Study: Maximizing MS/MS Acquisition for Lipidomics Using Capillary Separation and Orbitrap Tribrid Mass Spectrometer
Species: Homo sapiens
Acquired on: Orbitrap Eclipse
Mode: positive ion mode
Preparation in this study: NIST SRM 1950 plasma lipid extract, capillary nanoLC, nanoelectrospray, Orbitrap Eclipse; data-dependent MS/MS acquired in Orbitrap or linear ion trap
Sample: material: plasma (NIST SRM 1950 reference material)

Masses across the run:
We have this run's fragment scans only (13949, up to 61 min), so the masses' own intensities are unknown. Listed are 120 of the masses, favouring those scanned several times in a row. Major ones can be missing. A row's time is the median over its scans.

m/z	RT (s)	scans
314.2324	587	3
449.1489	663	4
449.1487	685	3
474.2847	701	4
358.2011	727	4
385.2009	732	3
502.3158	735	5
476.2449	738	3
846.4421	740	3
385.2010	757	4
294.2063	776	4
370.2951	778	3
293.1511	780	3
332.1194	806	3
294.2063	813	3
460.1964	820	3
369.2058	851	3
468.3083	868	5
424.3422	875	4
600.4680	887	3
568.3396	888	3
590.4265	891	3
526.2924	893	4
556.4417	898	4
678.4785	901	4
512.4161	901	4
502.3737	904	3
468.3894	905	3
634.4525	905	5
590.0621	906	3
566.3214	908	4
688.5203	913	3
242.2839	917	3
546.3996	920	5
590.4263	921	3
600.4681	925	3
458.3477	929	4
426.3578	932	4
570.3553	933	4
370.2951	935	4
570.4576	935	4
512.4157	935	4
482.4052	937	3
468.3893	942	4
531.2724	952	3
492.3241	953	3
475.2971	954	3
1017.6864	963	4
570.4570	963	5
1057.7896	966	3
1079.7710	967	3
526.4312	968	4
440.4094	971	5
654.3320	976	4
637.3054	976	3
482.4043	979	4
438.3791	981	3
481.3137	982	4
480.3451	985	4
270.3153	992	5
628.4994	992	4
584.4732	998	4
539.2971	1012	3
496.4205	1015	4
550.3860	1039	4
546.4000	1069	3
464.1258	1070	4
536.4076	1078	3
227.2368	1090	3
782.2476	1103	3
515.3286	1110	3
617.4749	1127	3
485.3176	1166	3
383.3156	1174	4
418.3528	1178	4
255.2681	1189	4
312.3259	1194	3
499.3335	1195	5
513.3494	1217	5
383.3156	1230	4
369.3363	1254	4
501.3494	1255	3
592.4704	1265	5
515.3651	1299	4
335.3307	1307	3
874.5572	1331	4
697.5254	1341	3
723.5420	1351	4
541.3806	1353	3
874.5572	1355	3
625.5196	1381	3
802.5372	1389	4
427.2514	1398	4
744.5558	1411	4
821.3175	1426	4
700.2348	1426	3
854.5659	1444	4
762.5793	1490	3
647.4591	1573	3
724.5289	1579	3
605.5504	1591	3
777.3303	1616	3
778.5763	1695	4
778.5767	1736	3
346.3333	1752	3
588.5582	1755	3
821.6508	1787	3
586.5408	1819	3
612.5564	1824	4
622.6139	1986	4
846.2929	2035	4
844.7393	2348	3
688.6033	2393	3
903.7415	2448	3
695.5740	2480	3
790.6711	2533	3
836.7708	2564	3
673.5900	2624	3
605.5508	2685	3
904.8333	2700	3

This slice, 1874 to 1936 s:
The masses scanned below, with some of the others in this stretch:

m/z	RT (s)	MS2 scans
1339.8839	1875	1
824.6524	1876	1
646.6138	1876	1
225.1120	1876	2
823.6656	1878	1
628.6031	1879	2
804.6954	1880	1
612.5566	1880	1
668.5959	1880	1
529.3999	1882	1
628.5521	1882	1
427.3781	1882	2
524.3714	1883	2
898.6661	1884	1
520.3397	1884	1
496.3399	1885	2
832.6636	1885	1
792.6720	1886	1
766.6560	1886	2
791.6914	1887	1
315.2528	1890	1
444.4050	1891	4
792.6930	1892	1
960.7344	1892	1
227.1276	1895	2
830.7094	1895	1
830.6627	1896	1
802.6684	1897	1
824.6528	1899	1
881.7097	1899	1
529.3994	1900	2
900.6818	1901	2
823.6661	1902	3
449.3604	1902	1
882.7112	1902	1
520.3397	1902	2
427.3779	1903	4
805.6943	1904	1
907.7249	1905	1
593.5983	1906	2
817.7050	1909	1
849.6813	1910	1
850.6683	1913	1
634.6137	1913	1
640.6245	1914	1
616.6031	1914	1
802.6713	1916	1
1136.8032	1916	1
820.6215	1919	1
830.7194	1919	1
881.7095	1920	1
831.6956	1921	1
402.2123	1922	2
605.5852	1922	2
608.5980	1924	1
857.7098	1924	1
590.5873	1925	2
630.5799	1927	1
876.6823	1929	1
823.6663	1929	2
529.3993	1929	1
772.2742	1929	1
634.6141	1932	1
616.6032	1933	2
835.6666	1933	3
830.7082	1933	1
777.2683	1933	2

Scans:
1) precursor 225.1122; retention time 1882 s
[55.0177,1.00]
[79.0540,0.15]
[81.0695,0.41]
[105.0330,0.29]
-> Ion formula C12H17O4+; adduct and structure open.
Peak assignments:
  55.0177 C3H3O+
  79.0540 C6H7+
  81.0695 C6H9+
  105.0330 C7H5O+

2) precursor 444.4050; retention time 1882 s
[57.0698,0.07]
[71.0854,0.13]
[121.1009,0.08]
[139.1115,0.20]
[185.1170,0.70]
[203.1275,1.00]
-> Ion formula C26H54NO4+; adduct and structure open. Class: Fatty Acyls.
Peak assignments:
  57.0698 C4H9+
  71.0854 C5H11+
  121.1009 C9H13+
  139.1115 C9H15O+
  185.1170 C10H17O3+
  203.1275 C10H19O4+

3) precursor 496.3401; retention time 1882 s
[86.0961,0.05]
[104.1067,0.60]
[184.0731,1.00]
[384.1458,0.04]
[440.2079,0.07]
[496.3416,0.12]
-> Fragments are those of a lysophosphatidylcholine. Mass fits LPC 16:0, C24H50NO7P, as [M+H]+.
Peak assignments:
  86.0961 C5H12N+
  104.1067 C5H14NO+
  184.0731 C5H15NO4P+
  496.3416 precursor

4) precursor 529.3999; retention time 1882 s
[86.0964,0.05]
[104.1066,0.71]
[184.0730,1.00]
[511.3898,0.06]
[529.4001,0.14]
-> Precursor ion composition C32H53N2O4+; no structure assigned.
Peak assignments:
  86.0964 C5H12N+
  104.1066 C5H14NO+
  511.3898 C32H51N2O3+ (loss of H2O)
  529.4001 precursor

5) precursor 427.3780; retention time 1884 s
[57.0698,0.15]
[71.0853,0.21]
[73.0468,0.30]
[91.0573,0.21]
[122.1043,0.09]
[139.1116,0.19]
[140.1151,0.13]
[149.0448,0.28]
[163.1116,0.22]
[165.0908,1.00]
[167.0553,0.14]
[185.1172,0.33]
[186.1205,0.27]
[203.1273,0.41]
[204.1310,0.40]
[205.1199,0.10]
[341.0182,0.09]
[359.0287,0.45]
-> Likely formula C26H50O4 ([M+H]+, ion C26H51O4+).
Ranked candidates for C26H50O4 [M+H]+:
  Dioctyl sebacate, CCCCCCCCOC(=O)CCCCCCCCC(=O)OCCCCCCCC, p=0.25
  bis (2ethylhexyl) sebacate, CCCCC(CC)COC(=O)CCCCCCCCC(=O)OCC(CC)CCCC, p=0.22
  bis(6-methylheptyl) decanedioate, CC(C)CCCCCOC(=O)CCCCCCCCC(=O)OCCCCCC(C)C, p=0.04
  none of these, p=0.49
Peak assignments:
  57.0698 C4H9+
  71.0853 C5H11+
  139.1116 C9H15O+
  163.1116 C11H15O+
  165.0908 C10H13O2+
  185.1172 C10H17O3+
  203.1273 C10H19O4+

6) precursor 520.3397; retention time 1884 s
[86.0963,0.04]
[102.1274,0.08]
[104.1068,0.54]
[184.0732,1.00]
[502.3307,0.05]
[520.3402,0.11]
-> Level 3: LPC 18:2 | C26H50NO7P | [M+H]+.
Peak assignments:
  86.0963 C5H12N+
  102.1274 C6H16N+
  104.1068 C5H14NO+
  184.0732 C5H15NO4P+
  520.3402 precursor

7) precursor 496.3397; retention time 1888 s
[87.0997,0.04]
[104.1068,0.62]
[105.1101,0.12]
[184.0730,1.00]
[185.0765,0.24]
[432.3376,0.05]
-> lysophosphatidylcholine; LPC 16:0; C24H50NO7P; [M+H]+.
Peak assignments:
  104.1068 C5H14NO+
  184.0730 C5H15NO4P+

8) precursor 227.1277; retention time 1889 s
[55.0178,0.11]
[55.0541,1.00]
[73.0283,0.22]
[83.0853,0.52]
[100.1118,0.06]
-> Likely formula C12H18O4 ([M+H]+, ion C12H19O4+).
Ranked candidates for C12H18O4 [M+H]+:
  1,6-Bis(acryloyloxy)hexane, C=CC(=O)OCCCCCCOC(=O)C=C, p=0.49
  (3-methyl-5-prop-2-enoyloxypentyl) prop-2-enoate, C=CC(=O)OCCC(C)CCOC(=O)C=C, p=0.07
  2-prop-2-enoyloxyhexyl prop-2-enoate, C=CC(=O)OCC(CCCC)OC(=O)C=C, p=0.04
  5-prop-2-enoyloxyhexyl prop-2-enoate, C=CC(=O)OCCCCC(C)OC(=O)C=C, p=0.04
  none of these, p=0.36
Peak assignments:
  55.0178 C3H3O+
  55.0541 C4H7+
  73.0283 C3H5O2+
  83.0853 C6H11+

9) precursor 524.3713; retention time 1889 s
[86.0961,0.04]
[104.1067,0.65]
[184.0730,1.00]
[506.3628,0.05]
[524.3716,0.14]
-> LPC 18:0, C26H54NO7P, [M+H]+; lysophosphatidylcholine by its class-specific fragments.
Peak assignments:
  86.0961 C5H12N+
  104.1067 C5H14NO+
  184.0730 C5H15NO4P+
  524.3716 precursor

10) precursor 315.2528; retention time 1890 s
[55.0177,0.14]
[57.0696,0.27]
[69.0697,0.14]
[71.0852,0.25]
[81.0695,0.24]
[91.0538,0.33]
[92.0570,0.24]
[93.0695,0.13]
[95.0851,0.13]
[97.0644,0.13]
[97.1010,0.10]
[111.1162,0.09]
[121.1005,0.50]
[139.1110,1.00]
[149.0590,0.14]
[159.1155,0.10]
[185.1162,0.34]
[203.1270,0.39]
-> Likely formula C18H34O4 ([M+H]+, ion C18H35O4+).
Ranked candidates for C18H34O4 [M+H]+:
  Dibutyl sebacate, CCCCOC(=O)CCCCCCCCC(=O)OCCCC, p=0.28
  10-octoxy-10-oxodecanoic acid, CCCCCCCCOC(=O)CCCCCCCCC(=O)O, p=0.06
  10-(2-ethylhexoxy)-10-oxodecanoic acid, CCCCC(CC)COC(=O)CCCCCCCCC(=O)O, p=0.04
  9-nonanoyloxynonanoic acid, CCCCCCCCC(=O)OCCCCCCCCC(=O)O, p=0.03
  none of these, p=0.59
Peak assignments:
  55.0177 C3H3O+
  57.0696 C4H9+
  69.0697 C5H9+
  71.0852 C5H11+
  81.0695 C6H9+
  91.0538 C7H7+
  93.0695 C7H9+
  95.0851 C7H11+
  97.0644 C6H9O+
  97.1010 C7H13+
  111.1162 C8H15+
  121.1005 C9H13+
  139.1110 C9H15O+
  159.1155 C12H15+
  185.1162 C10H17O3+
  203.1270 C10H19O4+

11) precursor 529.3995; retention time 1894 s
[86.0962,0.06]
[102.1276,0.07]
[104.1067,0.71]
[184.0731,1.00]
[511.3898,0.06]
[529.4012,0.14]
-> Precursor ion composition C32H53N2O4+; no structure assigned.
Peak assignments:
  86.0962 C5H12N+
  102.1276 C6H16N+
  104.1067 C5H14NO+
  511.3898 C32H51N2O3+ (loss of H2O)
  529.4012 precursor

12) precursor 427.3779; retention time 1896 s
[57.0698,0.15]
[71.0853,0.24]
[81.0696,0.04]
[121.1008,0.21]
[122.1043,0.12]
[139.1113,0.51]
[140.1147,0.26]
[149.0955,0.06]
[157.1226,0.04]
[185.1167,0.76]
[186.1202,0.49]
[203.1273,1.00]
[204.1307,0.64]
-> Likely formula C26H50O4 ([M+H]+, ion C26H51O4+). Class: Fatty Acyls.
Ranked candidates for C26H50O4 [M+H]+:
  bis (2ethylhexyl) sebacate, CCCCC(CC)COC(=O)CCCCCCCCC(=O)OCC(CC)CCCC, p=0.10
  Dioctyl sebacate, CCCCCCCCOC(=O)CCCCCCCCC(=O)OCCCCCCCC, p=0.10
  bis(6-methylheptyl) decanedioate, CC(C)CCCCCOC(=O)CCCCCCCCC(=O)OCCCCCC(C)C, p=0.03
  none of these, p=0.77
Peak assignments:
  57.0698 C4H9+
  71.0853 C5H11+
  81.0696 C6H9+
  121.1008 C9H13+
  139.1113 C9H15O+
  149.0955 C10H13O+
  157.1226 C9H17O2+
  185.1167 C10H17O3+
  203.1273 C10H19O4+

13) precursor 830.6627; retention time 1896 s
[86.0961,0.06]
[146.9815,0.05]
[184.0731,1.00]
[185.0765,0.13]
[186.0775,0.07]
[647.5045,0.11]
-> Tentative composition C47H93NO8P+. This scan alone may not settle the call.
Peak assignments:
  184.0731 C5H15NO4P+

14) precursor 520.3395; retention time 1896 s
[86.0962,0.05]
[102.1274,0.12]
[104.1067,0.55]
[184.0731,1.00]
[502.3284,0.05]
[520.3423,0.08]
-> LPC 18:2, C26H50NO7P, [M+H]+; lysophosphatidylcholine by its class-specific fragments.
Peak assignments:
  86.0962 C5H12N+
  102.1274 C6H16N+
  104.1067 C5H14NO+
  184.0731 C5H15NO4P+
  502.3284 C26H49NO6P+ (loss of H2O)
  520.3423 precursor

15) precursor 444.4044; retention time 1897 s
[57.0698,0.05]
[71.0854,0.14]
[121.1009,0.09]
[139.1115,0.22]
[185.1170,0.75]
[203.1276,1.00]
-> Ion formula C26H54NO4+; adduct and structure open. Class: Fatty Acyls.
Peak assignments:
  57.0698 C4H9+
  71.0854 C5H11+
  121.1009 C9H13+
  139.1115 C9H15O+
  185.1170 C10H17O3+
  203.1276 C10H19O4+

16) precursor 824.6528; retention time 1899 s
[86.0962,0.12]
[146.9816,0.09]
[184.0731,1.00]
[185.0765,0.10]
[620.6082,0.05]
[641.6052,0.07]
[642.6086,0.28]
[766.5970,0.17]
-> Likely formula C48H90NO7P ([M+H]+, ion C48H91NO7P+).
Peak assignments:
  86.0962 C5H12N+
  184.0731 C5H15NO4P+

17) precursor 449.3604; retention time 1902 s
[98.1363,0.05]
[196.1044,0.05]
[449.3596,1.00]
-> Tentative composition C26H50NaO4+. This ion alone may not settle the call.

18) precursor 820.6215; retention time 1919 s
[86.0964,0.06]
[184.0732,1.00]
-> Likely formula C48H86NO7P ([M+H]+, ion C48H87NO7P+). Class: Glycerophospholipids.
Peak assignments:
  86.0964 C5H12N+
  184.0732 C5H15NO4P+

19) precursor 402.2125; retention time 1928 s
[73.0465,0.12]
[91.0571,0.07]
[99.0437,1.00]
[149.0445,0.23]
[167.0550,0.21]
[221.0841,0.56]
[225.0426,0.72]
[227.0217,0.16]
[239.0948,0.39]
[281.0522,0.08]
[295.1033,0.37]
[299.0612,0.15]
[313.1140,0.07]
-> Likely siloxane background ion.

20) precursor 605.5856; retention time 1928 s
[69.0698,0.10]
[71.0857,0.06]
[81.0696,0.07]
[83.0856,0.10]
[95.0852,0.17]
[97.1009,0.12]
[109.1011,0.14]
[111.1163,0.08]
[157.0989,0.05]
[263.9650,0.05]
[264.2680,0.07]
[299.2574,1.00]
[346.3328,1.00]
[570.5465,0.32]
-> Losses from the precursor: H2O + NH3 to 570.5465. By mass alone: 111.1163 C8H15+, 109.1011 C8H13+, 97.1009 C7H13+, 95.0852 C7H11+, 83.0856 C6H11+, 81.0696 C6H9+, 71.0857 C5H11+, 69.0698 C5H9+. No formula scored well. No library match.

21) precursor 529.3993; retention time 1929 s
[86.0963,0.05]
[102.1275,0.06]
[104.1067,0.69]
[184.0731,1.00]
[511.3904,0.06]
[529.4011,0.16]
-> By mass alone: 104.1067 C5H14NO+, 102.1275 C6H16N+. Possible markers: 104.1067 (choline). Ranked ion formulas (unconfirmed): C27H58N2NaO4S+ 0.12. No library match.

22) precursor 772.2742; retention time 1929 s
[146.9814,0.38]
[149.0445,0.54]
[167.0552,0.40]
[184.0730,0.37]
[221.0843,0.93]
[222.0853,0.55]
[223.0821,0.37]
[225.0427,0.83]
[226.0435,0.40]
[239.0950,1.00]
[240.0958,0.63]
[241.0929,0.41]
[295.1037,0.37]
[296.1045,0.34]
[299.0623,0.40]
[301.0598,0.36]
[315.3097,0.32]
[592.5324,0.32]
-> By mass alone: 149.0445 C5H9O5+. No formula scored well. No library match.

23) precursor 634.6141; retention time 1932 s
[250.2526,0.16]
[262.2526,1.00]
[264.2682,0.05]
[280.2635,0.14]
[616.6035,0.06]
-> Tentatively the lipid Cer 41:2;O2 (C41H79NO3, [M+H]+).
Peak assignments:
  250.2526 C17H32N+
  262.2526 C18H32N+
  264.2682 C18H34N+
  280.2635 C18H34NO+

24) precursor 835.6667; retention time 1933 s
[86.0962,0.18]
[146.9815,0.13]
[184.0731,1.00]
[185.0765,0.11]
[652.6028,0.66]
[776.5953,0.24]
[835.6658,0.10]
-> By mass alone: 86.0962 C5H12N+. No formula scored well. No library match. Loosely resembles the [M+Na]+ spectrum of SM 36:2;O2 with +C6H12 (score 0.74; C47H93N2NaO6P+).

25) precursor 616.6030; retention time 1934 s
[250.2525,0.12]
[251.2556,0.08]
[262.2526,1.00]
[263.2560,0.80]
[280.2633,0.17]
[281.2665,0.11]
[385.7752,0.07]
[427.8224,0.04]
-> Elutes with scan 23, and the two masses fit one molecule, C41H79NO3, as [M+H]+ there and [M+H-H2O]+ here. Probably Cer 41:2;O2, C41H79NO3, as [M+H-H2O]+.
Peak assignments:
  250.2525 C17H32N+
  262.2526 C18H32N+
  280.2633 C18H34NO+

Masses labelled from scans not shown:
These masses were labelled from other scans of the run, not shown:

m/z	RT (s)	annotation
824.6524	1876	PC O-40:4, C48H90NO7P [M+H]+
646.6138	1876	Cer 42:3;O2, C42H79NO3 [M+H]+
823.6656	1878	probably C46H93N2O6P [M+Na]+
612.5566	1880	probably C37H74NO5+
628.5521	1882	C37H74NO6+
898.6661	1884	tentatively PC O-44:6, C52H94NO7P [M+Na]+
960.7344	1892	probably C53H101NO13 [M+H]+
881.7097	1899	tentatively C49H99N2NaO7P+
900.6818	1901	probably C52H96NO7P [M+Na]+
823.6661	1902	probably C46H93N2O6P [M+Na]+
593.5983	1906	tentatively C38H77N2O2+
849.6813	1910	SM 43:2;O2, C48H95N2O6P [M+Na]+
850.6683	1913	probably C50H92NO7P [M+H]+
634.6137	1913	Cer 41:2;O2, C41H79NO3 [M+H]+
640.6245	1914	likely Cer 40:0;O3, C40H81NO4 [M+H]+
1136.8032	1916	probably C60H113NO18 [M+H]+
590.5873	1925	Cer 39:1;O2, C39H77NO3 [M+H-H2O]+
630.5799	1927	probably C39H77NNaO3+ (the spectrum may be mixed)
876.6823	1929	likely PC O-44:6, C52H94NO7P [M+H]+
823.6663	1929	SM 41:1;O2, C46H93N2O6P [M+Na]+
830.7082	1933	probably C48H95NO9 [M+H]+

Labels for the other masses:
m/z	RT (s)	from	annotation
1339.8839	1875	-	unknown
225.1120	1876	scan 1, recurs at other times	C12H17O4+ (perhaps background, or a peak's tail)
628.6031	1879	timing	probably [M+H-H2O]+ of the molecule that gives 646.6138 (Cer 42:3;O2)
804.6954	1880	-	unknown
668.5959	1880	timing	probably [M+Na]+ of the molecule that gives 646.6138 (Cer 42:3;O2)
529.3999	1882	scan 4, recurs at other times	C32H53N2O4+ (perhaps background, or a peak's tail)
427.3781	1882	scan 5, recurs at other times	probably C26H50O4 [M+H]+ (perhaps background, or a peak's tail)
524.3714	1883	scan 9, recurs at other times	LPC 18:0, C26H54NO7P [M+H]+ (perhaps background, or a peak's tail)
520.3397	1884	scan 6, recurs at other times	LPC 18:2, C26H50NO7P [M+H]+ (perhaps background, or a peak's tail)
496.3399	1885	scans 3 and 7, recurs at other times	LPC 16:0, C24H50NO7P [M+H]+ (perhaps background, or a peak's tail)
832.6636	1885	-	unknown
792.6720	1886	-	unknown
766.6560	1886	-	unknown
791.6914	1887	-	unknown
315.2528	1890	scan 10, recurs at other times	probably C18H34O4 [M+H]+ (perhaps background, or a peak's tail)
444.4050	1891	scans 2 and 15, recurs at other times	C26H54NO4+ (perhaps background, or a peak's tail)
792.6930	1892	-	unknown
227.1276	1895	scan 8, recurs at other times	probably C12H18O4 [M+H]+ (perhaps background, or a peak's tail)
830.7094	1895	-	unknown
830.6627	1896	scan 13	tentatively C47H93NO8P+
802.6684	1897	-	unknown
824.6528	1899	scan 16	probably C48H90NO7P [M+H]+
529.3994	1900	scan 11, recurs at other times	C32H53N2O4+ (perhaps background, or a peak's tail)
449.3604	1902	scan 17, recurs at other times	tentatively C26H50NaO4+ (perhaps background, or a peak's tail)
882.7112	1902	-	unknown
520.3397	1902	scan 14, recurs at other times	LPC 18:2, C26H50NO7P [M+H]+ (perhaps background, or a peak's tail)
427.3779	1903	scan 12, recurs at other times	probably C26H50O4 [M+H]+ (perhaps background, or a peak's tail)
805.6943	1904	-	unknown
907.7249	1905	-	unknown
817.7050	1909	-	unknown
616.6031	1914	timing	probably [M+H-H2O]+ of the molecule that gives 634.6137 (Cer 41:2;O2)
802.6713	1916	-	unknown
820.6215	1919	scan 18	probably C48H86NO7P [M+H]+
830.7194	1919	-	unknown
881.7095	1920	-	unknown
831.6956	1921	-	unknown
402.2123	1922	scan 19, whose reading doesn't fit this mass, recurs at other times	unknown (perhaps background, or a peak's tail)
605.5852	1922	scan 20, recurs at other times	unknown (perhaps background, or a peak's tail)
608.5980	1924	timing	probably [M+H]+ of the molecule that gives 590.5873 (Cer 39:1;O2)
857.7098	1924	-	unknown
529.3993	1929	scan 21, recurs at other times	unknown (perhaps background, or a peak's tail)
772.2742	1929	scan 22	unknown
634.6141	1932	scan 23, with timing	probably [M+H]+ of the molecule that gives 616.6032 (likely Cer 41:2;O2)
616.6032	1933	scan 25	likely Cer 41:2;O2, C41H79NO3 [M+H-H2O]+
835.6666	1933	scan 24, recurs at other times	unknown (perhaps background, or a peak's tail)
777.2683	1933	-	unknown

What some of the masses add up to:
- At 1876 s, 3 masses probably come from one molecule, Cer 42:3;O2 (C42H79NO3): 646.6138 [M+H]+, 668.5959 [M+Na]+ and 628.6031 [M+H-H2O]+.
- At 1913 s, 2 masses probably come from one molecule, Cer 41:2;O2 (C41H79NO3): 634.6137 [M+H]+ and 616.6031 [M+H-H2O]+.
- At 1925 s, 2 masses probably come from one molecule, Cer 39:1;O2 (C39H77NO3): 590.5873 [M+H-H2O]+ and 608.5980 [M+H]+.
- At 1933 s, 2 masses probably come from one molecule, likely Cer 41:2;O2 (C41H79NO3): 616.6032 [M+H-H2O]+ and 634.6141 [M+H]+.